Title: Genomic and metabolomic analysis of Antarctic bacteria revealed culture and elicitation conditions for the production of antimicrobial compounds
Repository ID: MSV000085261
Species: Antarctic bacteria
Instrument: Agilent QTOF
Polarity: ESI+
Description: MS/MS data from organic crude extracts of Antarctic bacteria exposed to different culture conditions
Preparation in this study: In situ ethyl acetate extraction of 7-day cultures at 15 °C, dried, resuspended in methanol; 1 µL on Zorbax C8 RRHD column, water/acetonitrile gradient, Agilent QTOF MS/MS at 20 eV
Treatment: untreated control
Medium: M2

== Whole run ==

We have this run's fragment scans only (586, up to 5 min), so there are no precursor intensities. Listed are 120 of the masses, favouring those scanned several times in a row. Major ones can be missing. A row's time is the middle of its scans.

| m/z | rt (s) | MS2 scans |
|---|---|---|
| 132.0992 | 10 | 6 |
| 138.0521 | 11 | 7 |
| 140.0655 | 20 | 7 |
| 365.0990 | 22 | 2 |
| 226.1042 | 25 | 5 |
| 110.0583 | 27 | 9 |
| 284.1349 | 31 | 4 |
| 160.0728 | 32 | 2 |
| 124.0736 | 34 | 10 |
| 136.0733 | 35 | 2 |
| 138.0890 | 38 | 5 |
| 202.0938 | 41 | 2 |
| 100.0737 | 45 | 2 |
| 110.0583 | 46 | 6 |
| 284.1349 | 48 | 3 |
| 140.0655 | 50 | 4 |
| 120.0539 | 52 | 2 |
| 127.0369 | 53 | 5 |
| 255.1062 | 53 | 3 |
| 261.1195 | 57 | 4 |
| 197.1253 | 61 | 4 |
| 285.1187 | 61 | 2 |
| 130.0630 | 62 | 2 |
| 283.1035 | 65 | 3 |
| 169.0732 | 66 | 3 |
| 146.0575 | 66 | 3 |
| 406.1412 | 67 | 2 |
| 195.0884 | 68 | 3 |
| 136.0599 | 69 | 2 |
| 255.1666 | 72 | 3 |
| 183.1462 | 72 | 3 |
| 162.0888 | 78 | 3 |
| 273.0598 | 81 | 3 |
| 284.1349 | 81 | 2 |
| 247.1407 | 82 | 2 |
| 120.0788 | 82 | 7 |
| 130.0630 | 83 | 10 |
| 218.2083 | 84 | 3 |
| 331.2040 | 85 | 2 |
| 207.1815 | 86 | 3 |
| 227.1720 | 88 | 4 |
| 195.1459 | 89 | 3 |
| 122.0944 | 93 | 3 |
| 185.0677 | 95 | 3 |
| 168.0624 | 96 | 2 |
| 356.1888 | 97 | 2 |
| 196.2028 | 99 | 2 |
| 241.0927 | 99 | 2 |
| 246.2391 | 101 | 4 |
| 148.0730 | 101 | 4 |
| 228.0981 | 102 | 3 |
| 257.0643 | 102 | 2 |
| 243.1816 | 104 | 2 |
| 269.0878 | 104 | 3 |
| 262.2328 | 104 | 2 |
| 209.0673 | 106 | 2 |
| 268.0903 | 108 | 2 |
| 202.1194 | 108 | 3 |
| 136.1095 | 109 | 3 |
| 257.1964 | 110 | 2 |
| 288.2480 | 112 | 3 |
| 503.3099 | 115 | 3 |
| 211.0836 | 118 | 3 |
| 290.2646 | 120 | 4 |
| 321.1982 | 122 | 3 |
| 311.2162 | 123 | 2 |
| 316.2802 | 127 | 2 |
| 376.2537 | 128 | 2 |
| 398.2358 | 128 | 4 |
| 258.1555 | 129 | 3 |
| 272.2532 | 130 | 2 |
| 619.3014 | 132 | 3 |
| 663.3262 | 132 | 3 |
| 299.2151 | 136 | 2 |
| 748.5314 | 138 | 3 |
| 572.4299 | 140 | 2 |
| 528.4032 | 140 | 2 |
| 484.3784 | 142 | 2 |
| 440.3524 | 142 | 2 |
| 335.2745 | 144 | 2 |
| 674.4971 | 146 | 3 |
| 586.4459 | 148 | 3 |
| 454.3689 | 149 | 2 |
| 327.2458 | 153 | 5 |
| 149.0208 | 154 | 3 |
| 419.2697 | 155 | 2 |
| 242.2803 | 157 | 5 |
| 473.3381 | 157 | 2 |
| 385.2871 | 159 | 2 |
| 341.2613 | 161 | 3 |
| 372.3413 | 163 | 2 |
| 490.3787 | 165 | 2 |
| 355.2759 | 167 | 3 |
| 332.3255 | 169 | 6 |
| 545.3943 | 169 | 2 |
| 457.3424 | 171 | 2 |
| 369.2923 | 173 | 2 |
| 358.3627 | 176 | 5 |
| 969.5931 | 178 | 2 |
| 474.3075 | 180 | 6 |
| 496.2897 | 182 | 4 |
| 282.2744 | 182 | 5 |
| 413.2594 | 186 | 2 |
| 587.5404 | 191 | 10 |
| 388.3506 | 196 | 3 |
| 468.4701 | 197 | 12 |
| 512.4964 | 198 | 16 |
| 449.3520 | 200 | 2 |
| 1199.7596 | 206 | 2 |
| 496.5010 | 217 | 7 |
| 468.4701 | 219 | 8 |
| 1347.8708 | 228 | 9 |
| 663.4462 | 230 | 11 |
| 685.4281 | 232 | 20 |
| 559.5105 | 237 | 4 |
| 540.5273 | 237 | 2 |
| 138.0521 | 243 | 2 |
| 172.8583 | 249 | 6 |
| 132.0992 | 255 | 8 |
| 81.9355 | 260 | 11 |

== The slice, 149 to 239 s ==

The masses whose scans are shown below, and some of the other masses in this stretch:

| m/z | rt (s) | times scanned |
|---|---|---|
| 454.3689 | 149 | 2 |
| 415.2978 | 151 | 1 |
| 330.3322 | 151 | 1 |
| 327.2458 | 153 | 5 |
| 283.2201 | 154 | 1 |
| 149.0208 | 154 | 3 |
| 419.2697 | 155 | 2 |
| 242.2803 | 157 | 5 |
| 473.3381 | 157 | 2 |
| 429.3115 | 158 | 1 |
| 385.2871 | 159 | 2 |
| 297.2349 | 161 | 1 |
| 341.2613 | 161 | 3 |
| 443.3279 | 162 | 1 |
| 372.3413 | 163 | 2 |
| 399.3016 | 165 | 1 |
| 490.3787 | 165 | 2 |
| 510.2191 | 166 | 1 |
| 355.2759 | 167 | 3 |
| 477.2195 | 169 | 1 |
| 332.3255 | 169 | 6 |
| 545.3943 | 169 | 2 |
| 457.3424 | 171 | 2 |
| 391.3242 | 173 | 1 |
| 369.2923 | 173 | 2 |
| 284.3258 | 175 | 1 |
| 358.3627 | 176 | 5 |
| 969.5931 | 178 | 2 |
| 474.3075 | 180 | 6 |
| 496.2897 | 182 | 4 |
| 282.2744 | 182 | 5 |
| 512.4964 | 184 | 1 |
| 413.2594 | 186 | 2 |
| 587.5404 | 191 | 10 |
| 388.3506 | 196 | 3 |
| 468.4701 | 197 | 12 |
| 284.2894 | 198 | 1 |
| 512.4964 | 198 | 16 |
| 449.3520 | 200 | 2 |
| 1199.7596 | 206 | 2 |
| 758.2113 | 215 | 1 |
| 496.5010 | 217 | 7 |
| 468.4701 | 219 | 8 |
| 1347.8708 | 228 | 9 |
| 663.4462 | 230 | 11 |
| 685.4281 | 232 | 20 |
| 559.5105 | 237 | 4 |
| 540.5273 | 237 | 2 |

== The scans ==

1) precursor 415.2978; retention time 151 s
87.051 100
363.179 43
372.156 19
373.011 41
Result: Tentative composition C21H44NaO6+. Another ion of the same compound would help confirm this.

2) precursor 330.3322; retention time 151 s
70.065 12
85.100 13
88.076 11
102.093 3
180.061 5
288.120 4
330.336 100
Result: Tentative composition C20H44NO2+. A better scan would help confirm this. Confidence 0.88.
Peaks: 330.336 precursor; 85.100 C6H13+

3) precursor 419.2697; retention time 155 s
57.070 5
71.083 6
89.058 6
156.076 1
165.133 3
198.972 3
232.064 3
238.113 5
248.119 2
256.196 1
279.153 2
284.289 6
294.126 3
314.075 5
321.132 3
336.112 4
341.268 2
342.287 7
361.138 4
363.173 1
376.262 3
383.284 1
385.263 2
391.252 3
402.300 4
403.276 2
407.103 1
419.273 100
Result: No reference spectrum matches. No formula scored well. Losses from the precursor: HNCO to 376.262. By mass alone: 57.070 C4H9+.

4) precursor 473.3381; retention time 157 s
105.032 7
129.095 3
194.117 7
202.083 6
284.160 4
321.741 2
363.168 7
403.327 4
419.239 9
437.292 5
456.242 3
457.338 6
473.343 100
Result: Tentative composition C24H50NaO7+. Another ion of the same compound would help confirm this.

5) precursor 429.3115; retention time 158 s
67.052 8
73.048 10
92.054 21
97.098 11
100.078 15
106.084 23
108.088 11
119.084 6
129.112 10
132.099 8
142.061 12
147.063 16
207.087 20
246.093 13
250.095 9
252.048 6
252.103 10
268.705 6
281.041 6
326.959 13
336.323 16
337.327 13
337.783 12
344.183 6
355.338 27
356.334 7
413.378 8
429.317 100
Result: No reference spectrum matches. No formula scored well. By mass alone: 129.112 C5H13N4+.

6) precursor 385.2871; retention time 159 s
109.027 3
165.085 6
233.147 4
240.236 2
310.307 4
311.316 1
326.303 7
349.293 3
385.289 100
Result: Tentative composition C20H42NaO5+. Another ion of the same compound would help confirm this.

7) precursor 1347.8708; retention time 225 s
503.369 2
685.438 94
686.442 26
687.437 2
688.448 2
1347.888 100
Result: Composition C84H126NaO8P2+; not identified further. Another ion of the same compound would help confirm this. Much of the strong signal is not assigned to this ion.

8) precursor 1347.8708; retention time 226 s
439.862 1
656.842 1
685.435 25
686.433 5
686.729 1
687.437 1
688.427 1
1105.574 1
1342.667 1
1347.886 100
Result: Composition C84H126NaO8P2+; not identified further. Another ion of the same compound would help confirm this.

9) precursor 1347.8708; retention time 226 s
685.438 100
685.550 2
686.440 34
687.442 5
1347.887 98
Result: Composition C84H126NaO8P2+; not identified further. Another ion of the same compound would help confirm this. Much of the strong signal is not assigned to this ion.

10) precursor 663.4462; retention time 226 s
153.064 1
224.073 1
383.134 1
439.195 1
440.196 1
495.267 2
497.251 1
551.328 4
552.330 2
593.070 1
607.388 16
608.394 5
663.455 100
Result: Likely Tris(2,4-di-tert-butylphenyl)phosphate, CC(C)(C)c1ccc(OP(=O)(Oc2ccc(C(C)(C)C)cc2C(C)(C)C)Oc2ccc(C(C)(C)C)cc2C(C)(C)C)c(C(C)(C)C)c1 (C42H63O4P, [M+H]+). Confidence 0.87. Likely class: Organic phosphoric acids and derivatives.
Peaks: 663.455 precursor; 607.388 C38H56O4P+ (loss of C4H8); 551.328 C34H48O4P+ (loss of C8H16); 495.267 C30H40O4P+ (loss of C12H24)
Chance of each structure for C42H63O4P [M+H]+: Tris(2,4-di-tert-butylphenyl)phosphate, CC(C)(C)c1ccc(OP(=O)(Oc2ccc(C(C)(C)C)cc2C(C)(C)C)Oc2ccc(C(C)(C)C)cc2C(C)(C)C)c(C(C)(C)C)c1, p=87%; something else, p=13%

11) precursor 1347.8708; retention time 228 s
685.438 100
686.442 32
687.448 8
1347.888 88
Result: Appears at about the same time as scan 10, and the two masses fit one molecule, C42H63O4P, as [M+H]+ there and [2M+Na]+ here. So this ion is probably C84H126NaO8P2+.

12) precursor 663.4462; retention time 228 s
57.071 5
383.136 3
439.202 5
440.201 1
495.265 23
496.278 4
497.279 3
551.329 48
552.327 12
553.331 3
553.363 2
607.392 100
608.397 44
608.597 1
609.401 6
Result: Likely Tris(2,4-di-tert-butylphenyl)phosphate, CC(C)(C)c1ccc(OP(=O)(Oc2ccc(C(C)(C)C)cc2C(C)(C)C)Oc2ccc(C(C)(C)C)cc2C(C)(C)C)c(C(C)(C)C)c1 (C42H63O4P, [M+H]+). Confidence 0.88. Likely class: Organic phosphoric acids and derivatives.
Peaks: 607.392 C38H56O4P+ (loss of C4H8); 551.329 C34H48O4P+ (loss of C8H16); 495.265 C30H40O4P+ (loss of C12H24); 439.202 C26H32O4P+; 57.071 C4H9+ (*C(C)(C)C)
Chance of each structure for C42H63O4P [M+H]+: Tris(2,4-di-tert-butylphenyl)phosphate, CC(C)(C)c1ccc(OP(=O)(Oc2ccc(C(C)(C)C)cc2C(C)(C)C)Oc2ccc(C(C)(C)C)cc2C(C)(C)C)c(C(C)(C)C)c1, p=88%; something else, p=12%

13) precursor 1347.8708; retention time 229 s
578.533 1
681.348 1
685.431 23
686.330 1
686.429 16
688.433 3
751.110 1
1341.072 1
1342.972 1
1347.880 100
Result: Elutes with scan 10, and together they fit one molecule, C42H63O4P, as [M+H]+ there and [2M+Na]+ here. That would make the ion C84H126NaO8P2+.

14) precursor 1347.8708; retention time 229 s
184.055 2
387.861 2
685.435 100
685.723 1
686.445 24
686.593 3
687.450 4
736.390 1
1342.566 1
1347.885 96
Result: Comes out with scan 10, and together they fit one molecule, C42H63O4P, as [M+H]+ there and [2M+Na]+ here. So this ion is probably C84H126NaO8P2+.

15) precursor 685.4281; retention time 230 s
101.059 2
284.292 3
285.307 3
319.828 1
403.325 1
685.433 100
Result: Elutes with scan 10, and together they fit one molecule, C42H63O4P, as [M+H]+ there and [M+Na]+ here. That would make the ion C42H63NaO4P+.

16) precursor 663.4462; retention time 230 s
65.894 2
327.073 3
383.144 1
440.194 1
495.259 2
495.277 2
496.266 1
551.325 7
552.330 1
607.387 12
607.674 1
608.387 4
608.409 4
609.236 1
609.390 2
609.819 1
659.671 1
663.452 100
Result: C42H64O4P+; most likely C42H63O4P as [M+H]+. No structure assigned. Confidence 0.86. Likely class: Organic phosphoric acids and derivatives.
Peaks: 663.452 precursor; 607.387 C38H56O4P+ (loss of C4H8); 551.325 C34H48O4P+ (loss of C8H16)
Chance of each structure for C42H63O4P [M+H]+: Tris(2,4-di-tert-butylphenyl)phosphate, CC(C)(C)c1ccc(OP(=O)(Oc2ccc(C(C)(C)C)cc2C(C)(C)C)Oc2ccc(C(C)(C)C)cc2C(C)(C)C)c(C(C)(C)C)c1, p=12%; tris(3,5-ditert-butylphenyl) phosphate, CC(C)(C)c1cc(OP(=O)(Oc2cc(C(C)(C)C)cc(C(C)(C)C)c2)Oc2cc(C(C)(C)C)cc(C(C)(C)C)c2)cc(C(C)(C)C)c1, p=4%; tris(2,5-ditert-butylphenyl) phosphate, CC(C)(C)c1ccc(C(C)(C)C)c(OP(=O)(Oc2cc(C(C)(C)C)ccc2C(C)(C)C)Oc2cc(C(C)(C)C)ccc2C(C)(C)C)c1, p=3%; tris(3,4-ditert-butylphenyl) phosphate, CC(C)(C)c1ccc(OP(=O)(Oc2ccc(C(C)(C)C)c(C(C)(C)C)c2)Oc2ccc(C(C)(C)C)c(C(C)(C)C)c2)cc1C(C)(C)C, p=3%; something else, p=78%

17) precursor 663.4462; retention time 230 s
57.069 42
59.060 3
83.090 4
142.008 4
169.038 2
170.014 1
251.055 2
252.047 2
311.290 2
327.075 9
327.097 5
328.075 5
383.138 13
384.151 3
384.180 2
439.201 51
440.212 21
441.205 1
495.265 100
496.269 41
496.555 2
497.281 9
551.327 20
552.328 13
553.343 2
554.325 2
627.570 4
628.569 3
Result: Likely Tris(2,4-di-tert-butylphenyl)phosphate, CC(C)(C)c1ccc(OP(=O)(Oc2ccc(C(C)(C)C)cc2C(C)(C)C)Oc2ccc(C(C)(C)C)cc2C(C)(C)C)c(C(C)(C)C)c1 (C42H63O4P, [M+H]+). Confidence 0.79.
Peaks: 551.327 C34H48O4P+ (loss of C8H16); 497.281 C30H42O4P+ (loss of C12H22); 495.265 C30H40O4P+ (loss of C12H24); 439.201 C26H32O4P+; 383.138 C22H24O4P+; 327.075 C18H16O4P+; 57.069 C4H9+ (*C(C)(C)C)
Chance of each structure for C42H63O4P [M+H]+: Tris(2,4-di-tert-butylphenyl)phosphate, CC(C)(C)c1ccc(OP(=O)(Oc2ccc(C(C)(C)C)cc2C(C)(C)C)Oc2ccc(C(C)(C)C)cc2C(C)(C)C)c(C(C)(C)C)c1, p=79%; something else, p=21%

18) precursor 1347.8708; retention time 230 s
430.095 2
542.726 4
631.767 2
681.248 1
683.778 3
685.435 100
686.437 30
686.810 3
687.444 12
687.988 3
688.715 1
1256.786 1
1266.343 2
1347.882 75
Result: Appears at about the same time as scan 10, and the two masses fit one molecule, C42H63O4P, as [M+H]+ there and [2M+Na]+ here. The ion is then C84H126NaO8P2+.

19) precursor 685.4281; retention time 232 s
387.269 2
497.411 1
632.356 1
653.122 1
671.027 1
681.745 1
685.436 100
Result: Comes out with scan 10, and together they fit one molecule, C42H63O4P, as [M+H]+ there and [M+Na]+ here. The ion is then C42H63NaO4P+.

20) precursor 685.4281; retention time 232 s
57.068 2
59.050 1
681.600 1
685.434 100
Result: Comes out with scan 10, and the two masses fit one molecule, C42H63O4P, as [M+H]+ there and [M+Na]+ here. So this ion is probably C42H63NaO4P+.

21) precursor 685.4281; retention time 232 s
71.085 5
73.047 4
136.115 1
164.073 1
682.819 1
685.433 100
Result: Elutes with scan 10, and the two masses fit one molecule, C42H63O4P, as [M+H]+ there and [M+Na]+ here. Likely Tris(2,4-di-tert-butylphenyl)phosphate, CC(C)(C)c1ccc(OP(=O)(Oc2ccc(C(C)(C)C)cc2C(C)(C)C)Oc2ccc(C(C)(C)C)cc2C(C)(C)C)c(C(C)(C)C)c1 (C42H63O4P, [M+Na]+). Another ion of the same compound would help confirm this. Confidence 0.82.
Peaks: 685.433 precursor; 71.085 C5H11+

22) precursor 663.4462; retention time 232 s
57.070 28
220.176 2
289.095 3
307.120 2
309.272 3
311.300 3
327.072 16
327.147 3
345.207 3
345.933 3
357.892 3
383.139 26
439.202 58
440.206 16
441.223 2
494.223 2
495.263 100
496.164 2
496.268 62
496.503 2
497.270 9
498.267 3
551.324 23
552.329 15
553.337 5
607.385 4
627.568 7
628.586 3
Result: Likely Tris(2,4-di-tert-butylphenyl)phosphate, CC(C)(C)c1ccc(OP(=O)(Oc2ccc(C(C)(C)C)cc2C(C)(C)C)Oc2ccc(C(C)(C)C)cc2C(C)(C)C)c(C(C)(C)C)c1 (C42H63O4P, [M+H]+). Confidence 0.81. Likely class: Organic phosphoric acids and derivatives.
Peaks: 553.337 C34H50O4P+ (loss of C8H14); 551.324 C34H48O4P+ (loss of C8H16); 495.263 C30H40O4P+ (loss of C12H24); 439.202 C26H32O4P+; 383.139 C22H24O4P+; 57.070 C4H9+ (*C(C)(C)C)
Chance of each structure for C42H63O4P [M+H]+: Tris(2,4-di-tert-butylphenyl)phosphate, CC(C)(C)c1ccc(OP(=O)(Oc2ccc(C(C)(C)C)cc2C(C)(C)C)Oc2ccc(C(C)(C)C)cc2C(C)(C)C)c(C(C)(C)C)c1, p=81%; something else, p=19%

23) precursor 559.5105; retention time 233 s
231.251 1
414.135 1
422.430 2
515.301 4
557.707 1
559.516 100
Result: Composition C34H68N2NaO2+; not identified further. Another ion of the same compound would help confirm this.

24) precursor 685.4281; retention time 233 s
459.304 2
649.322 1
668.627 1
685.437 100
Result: Appears at about the same time as scan 10, and together they fit one molecule, C42H63O4P, as [M+H]+ there and [M+Na]+ here. That would make the ion C42H63NaO4P+.

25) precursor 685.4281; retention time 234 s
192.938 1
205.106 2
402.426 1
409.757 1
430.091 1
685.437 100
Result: Elutes with scan 10, and the two masses fit one molecule, C42H63O4P, as [M+H]+ there and [M+Na]+ here. That would make the ion C42H63NaO4P+.

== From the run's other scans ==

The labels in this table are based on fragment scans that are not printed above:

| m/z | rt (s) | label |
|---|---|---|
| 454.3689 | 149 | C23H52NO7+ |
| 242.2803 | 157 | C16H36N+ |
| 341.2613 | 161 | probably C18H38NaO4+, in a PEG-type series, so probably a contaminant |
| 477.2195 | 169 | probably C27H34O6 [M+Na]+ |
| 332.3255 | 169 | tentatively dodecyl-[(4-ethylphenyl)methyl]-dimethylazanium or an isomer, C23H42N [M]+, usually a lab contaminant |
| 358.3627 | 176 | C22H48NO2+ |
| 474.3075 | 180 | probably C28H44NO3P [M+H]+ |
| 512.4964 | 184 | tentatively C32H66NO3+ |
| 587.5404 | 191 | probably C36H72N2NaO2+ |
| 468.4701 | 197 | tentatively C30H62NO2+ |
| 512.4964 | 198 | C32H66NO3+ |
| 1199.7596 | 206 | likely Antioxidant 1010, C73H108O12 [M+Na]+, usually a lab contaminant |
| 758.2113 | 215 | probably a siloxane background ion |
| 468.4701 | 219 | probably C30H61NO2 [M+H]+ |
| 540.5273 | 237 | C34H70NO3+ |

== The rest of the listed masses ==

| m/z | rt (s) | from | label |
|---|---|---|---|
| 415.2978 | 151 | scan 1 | tentatively C21H44NaO6+ |
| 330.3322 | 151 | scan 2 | tentatively C20H44NO2+ |
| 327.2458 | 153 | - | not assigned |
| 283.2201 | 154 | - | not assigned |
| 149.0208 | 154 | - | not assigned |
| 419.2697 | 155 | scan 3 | not assigned |
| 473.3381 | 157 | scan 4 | tentatively C24H50NaO7+, in a PEG-type series, so probably a contaminant |
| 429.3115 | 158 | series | likely a PEG-type polymer or detergent, in a series with steps of C2H4O |
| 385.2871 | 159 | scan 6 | tentatively C20H42NaO5+, in a PEG-type series, so probably a contaminant |
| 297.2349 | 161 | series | likely a PEG-type polymer or detergent, in a series with steps of C2H4O |
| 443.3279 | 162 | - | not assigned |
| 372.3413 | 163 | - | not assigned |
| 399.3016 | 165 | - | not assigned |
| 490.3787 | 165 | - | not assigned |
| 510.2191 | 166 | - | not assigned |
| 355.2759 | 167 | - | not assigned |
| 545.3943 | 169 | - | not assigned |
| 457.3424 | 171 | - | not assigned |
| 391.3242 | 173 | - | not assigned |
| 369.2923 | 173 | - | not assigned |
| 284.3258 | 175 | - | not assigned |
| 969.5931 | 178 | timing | probably [2M+Na]+ of the molecule that gives 474.3075 (C28H44NO3P) |
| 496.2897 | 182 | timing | probably [M+Na]+ of the molecule that gives 474.3075 (C28H44NO3P) |
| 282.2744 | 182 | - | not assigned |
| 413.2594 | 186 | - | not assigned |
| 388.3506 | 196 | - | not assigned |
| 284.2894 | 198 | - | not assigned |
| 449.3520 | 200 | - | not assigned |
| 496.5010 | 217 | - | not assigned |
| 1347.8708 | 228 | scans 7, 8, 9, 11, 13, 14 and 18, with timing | probably [2M+Na]+ of the molecule that gives 663.4462 (likely Tris(2,4-di-tert-butylphenyl)phosphate), usually a lab contaminant |
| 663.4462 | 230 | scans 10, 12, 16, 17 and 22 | likely Tris(2,4-di-tert-butylphenyl)phosphate, C42H63O4P [M+H]+, usually a lab contaminant |
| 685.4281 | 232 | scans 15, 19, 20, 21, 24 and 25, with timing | probably [M+Na]+ of the molecule that gives 663.4462 (likely Tris(2,4-di-tert-butylphenyl)phosphate), usually a lab contaminant |
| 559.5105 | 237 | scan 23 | probably C34H68N2NaO2+ |

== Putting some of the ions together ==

- At 180 s, 3 masses probably come from one molecule, C28H44NO3P: 474.3075 [M+H]+, 496.2897 [M+Na]+ and 969.5931 [2M+Na]+.
- At 230 s, 3 masses probably come from one molecule, likely Tris(2,4-di-tert-butylphenyl)phosphate (C42H63O4P), usually a lab contaminant: 663.4462 [M+H]+, 685.4281 [M+Na]+ and 1347.8708 [2M+Na]+.